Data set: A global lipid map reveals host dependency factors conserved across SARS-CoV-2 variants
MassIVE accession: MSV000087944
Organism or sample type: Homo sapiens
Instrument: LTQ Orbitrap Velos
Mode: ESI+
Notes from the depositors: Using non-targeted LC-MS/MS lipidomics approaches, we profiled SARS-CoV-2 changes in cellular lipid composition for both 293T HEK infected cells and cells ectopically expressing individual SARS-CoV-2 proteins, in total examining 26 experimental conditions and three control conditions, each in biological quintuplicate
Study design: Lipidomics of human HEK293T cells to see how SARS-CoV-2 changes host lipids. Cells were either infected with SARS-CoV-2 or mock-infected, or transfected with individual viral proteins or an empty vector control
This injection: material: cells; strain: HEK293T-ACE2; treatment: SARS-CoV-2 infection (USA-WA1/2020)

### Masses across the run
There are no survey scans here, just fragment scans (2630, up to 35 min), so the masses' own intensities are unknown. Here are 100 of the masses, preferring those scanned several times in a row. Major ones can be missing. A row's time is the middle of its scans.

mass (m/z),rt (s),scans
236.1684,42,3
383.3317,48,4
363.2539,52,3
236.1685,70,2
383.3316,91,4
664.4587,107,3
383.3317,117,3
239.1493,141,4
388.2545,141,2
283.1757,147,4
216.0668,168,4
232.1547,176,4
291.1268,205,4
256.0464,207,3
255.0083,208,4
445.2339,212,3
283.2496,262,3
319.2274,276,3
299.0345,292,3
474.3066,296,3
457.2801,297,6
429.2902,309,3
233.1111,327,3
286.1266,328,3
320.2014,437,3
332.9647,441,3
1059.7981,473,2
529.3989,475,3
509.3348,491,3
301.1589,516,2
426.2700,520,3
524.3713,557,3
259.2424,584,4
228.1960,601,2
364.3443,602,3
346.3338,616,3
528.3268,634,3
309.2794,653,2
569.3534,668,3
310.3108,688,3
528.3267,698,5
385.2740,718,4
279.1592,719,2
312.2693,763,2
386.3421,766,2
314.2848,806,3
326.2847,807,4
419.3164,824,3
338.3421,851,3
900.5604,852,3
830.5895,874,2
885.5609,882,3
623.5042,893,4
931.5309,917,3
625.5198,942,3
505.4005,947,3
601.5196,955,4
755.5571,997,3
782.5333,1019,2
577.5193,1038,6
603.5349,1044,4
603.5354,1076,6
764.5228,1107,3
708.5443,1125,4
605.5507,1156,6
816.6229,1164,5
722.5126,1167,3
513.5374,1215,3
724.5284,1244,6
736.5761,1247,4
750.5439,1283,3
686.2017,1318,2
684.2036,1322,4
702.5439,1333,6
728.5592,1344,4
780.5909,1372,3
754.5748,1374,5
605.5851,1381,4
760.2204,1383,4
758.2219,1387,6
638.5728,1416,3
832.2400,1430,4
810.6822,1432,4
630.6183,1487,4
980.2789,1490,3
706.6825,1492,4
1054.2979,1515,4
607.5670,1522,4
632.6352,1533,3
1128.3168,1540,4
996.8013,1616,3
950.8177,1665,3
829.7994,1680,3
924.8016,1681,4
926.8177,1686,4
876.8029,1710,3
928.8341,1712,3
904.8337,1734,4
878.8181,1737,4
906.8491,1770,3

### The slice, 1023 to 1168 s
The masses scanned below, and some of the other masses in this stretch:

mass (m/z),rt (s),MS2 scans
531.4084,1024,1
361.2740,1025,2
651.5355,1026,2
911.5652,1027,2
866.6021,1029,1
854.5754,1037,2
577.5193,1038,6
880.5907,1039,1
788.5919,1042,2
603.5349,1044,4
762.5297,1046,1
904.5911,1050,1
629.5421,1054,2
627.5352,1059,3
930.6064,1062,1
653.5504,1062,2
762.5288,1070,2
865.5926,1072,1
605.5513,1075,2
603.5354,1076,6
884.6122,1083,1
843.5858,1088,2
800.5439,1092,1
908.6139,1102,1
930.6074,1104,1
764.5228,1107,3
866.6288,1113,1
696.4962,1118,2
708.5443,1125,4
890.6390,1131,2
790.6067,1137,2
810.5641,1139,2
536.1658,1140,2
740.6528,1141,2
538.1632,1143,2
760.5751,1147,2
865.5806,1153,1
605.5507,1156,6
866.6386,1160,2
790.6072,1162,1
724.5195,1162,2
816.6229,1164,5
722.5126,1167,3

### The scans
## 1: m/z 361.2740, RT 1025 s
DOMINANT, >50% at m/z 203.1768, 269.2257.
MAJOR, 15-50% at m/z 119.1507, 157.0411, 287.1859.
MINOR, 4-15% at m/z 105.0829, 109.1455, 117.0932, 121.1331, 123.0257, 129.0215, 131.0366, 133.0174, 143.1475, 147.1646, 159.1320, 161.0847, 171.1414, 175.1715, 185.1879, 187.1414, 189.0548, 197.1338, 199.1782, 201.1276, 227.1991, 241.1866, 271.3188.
Assigned ions: 201.1276 C14H17O+, 197.1338 C15H17+. Composition C23H37O3+; not identified further. Some main peaks are unassigned, so the spectrum may be mixed.

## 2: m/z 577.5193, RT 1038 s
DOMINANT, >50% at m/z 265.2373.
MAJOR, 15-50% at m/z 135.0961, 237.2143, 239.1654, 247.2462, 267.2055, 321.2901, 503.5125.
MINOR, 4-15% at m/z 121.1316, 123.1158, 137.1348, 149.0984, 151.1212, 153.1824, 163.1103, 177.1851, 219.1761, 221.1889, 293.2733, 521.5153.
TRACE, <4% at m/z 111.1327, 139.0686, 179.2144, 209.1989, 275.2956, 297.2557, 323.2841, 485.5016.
Ion formula probably C37H69O4+. This scan alone may not settle the call. Some main peaks are unassigned, so the spectrum may be mixed.

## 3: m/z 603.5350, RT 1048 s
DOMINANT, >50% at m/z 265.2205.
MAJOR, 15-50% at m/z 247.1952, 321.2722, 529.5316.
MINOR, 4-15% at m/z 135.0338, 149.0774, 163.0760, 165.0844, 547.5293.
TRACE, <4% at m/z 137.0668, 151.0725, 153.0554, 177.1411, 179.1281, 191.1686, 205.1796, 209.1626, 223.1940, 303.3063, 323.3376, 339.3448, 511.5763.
Ion formula probably C39H71O4+. This scan alone may not settle the call. Some main peaks are unassigned, so the spectrum may be mixed.

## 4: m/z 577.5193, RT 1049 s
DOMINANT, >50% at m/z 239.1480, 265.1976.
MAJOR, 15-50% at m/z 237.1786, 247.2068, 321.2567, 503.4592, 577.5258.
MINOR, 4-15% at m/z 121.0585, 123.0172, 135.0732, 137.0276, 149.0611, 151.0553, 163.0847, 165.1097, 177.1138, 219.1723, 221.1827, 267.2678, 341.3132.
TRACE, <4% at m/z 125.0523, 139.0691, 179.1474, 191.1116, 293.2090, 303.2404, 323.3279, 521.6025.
Ion formula probably C37H69O4+. This scan alone may not settle the call.

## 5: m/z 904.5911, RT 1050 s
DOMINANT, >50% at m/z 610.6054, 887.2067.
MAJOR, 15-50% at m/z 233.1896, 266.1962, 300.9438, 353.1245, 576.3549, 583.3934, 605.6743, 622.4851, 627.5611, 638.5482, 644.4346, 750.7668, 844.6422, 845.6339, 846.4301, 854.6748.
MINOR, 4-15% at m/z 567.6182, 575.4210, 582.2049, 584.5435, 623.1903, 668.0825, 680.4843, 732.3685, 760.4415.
Fragments: 638.5482 C35H77NO6P+, 353.1245 C17H21O8+, 266.1962 C12H28NO5+, 233.1896 C16H25O+. Ion formula probably C47H87NO13P+.

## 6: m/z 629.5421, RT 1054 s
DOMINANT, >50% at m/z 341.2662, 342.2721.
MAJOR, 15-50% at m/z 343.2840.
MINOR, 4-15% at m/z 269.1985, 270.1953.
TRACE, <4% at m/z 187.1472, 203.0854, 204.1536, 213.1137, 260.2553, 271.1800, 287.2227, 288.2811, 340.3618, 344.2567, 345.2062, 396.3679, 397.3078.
Ion formula probably C41H71O4+. What was isolated is the M+2 isotope of that ion.

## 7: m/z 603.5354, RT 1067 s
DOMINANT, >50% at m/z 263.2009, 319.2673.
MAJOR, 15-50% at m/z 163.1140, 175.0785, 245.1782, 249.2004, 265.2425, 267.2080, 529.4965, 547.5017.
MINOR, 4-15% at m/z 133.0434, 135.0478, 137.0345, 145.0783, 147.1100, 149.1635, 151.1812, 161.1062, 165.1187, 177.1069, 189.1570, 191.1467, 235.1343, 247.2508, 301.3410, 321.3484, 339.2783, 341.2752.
Fragments: 263.2009 C17H27O2+, 235.1343 C14H19O3+. Ion formula probably C39H71O4+. Some main peaks are unassigned, so the spectrum may be mixed.

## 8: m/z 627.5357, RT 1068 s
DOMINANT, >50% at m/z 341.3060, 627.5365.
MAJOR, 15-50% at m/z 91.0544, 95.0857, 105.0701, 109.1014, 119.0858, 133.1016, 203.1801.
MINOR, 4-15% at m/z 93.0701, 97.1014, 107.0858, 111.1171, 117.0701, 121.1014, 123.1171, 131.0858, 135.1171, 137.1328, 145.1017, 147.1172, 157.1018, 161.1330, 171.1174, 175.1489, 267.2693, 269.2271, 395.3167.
Fragment formulas: 341.3060 C21H41O3+, 119.0858 C9H11+, 95.0857 C7H11+. Ion formula probably C41H71O4+.

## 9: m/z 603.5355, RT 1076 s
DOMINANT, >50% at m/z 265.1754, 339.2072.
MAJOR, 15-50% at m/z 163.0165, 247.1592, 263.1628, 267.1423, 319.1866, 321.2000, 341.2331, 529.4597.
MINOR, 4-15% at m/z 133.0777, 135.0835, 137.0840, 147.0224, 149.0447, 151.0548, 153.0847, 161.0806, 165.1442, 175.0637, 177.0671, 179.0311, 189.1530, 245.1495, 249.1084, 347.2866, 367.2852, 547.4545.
Composition C39H71O4+; not identified further. This scan alone may not settle the call. Some main peaks are unassigned, so the spectrum may be mixed.

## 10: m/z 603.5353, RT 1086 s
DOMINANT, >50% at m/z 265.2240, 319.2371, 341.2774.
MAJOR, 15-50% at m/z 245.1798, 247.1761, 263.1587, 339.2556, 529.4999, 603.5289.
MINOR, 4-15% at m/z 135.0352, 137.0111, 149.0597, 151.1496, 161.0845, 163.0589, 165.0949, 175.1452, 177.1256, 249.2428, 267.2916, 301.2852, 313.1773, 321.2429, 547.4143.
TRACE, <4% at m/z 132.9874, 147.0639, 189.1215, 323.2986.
Fragment formulas: 529.4999 C36H65O2+, 149.0597 C9H9O2+. Ion formula probably C39H71O4+. Some main peaks are unassigned, so the spectrum may be mixed.

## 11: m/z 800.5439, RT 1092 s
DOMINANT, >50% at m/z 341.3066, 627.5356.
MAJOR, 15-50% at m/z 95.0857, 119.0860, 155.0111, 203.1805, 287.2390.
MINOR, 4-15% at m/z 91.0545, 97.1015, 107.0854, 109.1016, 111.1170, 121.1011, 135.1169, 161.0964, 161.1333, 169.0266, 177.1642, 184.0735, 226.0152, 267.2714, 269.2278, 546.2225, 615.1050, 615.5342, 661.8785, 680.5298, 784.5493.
Assigned ions: 627.5356 C41H71O4+, 341.3066 C21H41O3+, 203.1805 C15H23+, 155.0111 C3H8O5P+, 119.0860 C9H11+, 95.0857 C7H11+. Ion C43H79NO10P+, likely [M+H]+ of C43H78NO10P; structure open. Class: Glycerophospholipids.

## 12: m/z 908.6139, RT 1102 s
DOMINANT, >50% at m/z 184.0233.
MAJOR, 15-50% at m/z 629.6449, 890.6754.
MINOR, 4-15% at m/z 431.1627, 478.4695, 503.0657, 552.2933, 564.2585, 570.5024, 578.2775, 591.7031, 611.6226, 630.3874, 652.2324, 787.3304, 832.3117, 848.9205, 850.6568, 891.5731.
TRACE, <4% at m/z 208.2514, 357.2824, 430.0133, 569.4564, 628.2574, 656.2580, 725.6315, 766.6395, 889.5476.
Ion formula probably C47H89NO13P+. What was isolated is the M+2 isotope of that ion.

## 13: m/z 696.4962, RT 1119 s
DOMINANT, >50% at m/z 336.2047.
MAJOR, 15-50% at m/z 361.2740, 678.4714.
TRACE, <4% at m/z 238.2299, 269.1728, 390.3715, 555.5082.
Composition C39H71NO7P+; not identified further. This scan alone may not settle the call.

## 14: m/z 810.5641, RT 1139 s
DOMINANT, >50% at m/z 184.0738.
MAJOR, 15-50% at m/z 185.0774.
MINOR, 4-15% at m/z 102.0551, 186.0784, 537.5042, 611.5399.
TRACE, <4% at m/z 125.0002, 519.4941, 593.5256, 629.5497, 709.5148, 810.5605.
Assigned product ions: 184.0738 C5H15NO4P+, 102.0551 C4H8NO2+. Ion C45H81NO9P+, likely [M+H]+ of C45H80NO9P; structure open.

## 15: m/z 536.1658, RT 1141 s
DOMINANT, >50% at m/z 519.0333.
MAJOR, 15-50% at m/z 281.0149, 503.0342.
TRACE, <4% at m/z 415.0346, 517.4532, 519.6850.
Likely siloxane background ion. This scan alone may not settle the call.

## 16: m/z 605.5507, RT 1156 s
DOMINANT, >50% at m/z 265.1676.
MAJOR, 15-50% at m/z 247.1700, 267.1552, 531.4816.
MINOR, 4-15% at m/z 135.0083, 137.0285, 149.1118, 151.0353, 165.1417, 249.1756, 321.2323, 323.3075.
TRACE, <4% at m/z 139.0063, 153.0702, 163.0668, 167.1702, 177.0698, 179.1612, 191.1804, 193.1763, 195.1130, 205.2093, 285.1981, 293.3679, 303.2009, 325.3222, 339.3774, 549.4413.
Composition C39H73O4+; not identified further. This scan alone may not settle the call. Some main peaks are unassigned, so the spectrum may be mixed.

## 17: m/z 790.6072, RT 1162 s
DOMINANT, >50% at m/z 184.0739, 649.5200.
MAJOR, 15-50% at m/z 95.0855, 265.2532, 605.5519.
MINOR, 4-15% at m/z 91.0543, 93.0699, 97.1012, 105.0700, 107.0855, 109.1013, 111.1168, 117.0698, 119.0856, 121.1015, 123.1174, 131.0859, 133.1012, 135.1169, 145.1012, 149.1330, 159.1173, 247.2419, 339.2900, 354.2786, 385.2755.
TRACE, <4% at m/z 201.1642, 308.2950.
Low-mass fragments fit 135.1169 C10H15+, 131.0859 C10H11+, 121.1015 C9H13+, 109.1013 C8H13+, 95.0855 C7H11+.

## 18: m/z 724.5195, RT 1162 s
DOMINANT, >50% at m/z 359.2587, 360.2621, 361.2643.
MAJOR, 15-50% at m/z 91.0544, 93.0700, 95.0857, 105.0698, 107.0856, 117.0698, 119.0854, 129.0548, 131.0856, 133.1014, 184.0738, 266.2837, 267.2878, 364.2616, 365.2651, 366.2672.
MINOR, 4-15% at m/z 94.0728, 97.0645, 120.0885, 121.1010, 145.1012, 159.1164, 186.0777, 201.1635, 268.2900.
Composition C41H73NO7P+; not identified further. Class: Glycerophospholipids. What was isolated is the M+2 isotope of that ion.

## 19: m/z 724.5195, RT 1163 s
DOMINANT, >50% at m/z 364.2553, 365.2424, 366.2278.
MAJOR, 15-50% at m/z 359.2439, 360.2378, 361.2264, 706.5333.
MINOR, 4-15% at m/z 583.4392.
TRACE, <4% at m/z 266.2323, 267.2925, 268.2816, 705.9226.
Composition C41H73NO7P+; not identified further. What was isolated is the M+2 isotope of that ion.

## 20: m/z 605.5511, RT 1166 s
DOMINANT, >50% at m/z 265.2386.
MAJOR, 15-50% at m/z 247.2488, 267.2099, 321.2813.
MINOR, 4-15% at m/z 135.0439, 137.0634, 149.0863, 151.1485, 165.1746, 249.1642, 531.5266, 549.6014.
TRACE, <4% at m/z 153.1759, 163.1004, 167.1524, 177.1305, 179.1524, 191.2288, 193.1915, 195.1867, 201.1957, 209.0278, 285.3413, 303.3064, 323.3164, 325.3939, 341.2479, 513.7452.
Peaks explained: 151.1485 C11H19+, 135.0439 C8H7O2+. Ion formula probably C39H73O4+. Some main peaks are unassigned, so the spectrum may be mixed.

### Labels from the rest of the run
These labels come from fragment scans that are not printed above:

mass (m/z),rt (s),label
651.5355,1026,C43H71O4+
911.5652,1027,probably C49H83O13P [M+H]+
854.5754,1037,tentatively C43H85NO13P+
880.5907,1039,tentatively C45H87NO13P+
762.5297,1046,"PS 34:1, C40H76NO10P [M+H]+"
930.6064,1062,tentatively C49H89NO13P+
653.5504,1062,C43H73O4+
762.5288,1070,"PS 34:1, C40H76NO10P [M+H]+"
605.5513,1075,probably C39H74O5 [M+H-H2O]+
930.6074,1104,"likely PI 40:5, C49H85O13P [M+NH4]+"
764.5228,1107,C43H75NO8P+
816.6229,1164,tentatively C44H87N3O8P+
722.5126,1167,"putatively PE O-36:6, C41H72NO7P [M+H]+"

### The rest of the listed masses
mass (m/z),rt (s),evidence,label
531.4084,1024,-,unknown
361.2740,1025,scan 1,probably C23H37O3+ (the spectrum may be mixed)
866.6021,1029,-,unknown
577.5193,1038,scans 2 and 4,tentatively C37H69O4+ (the spectrum may be mixed)
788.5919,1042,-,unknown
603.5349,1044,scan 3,tentatively C39H71O4+ (the spectrum may be mixed)
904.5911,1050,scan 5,tentatively C47H87NO13P+
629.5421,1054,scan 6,perhaps an isotope peak of C41H71O4+
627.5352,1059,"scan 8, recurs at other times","tentatively C41H71O4+ (perhaps background, or a peak's tail)"
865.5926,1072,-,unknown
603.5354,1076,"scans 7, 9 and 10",tentatively C39H71O4+ (the spectrum may be mixed)
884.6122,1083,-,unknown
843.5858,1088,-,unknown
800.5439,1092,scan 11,probably C43H78NO10P [M+H]+
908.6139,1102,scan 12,perhaps an isotope peak of C47H89NO13P+
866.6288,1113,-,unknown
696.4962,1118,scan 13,probably C39H71NO7P+
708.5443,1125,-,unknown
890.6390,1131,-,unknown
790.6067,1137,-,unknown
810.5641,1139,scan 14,probably C45H80NO9P [M+H]+
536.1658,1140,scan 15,probably a siloxane background ion
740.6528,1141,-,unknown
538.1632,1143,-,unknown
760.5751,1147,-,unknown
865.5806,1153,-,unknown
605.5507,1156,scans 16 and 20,probably C39H73O4+ (the spectrum may be mixed)
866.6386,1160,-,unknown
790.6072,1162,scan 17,unknown
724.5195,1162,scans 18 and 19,perhaps an isotope peak of C41H73NO7P+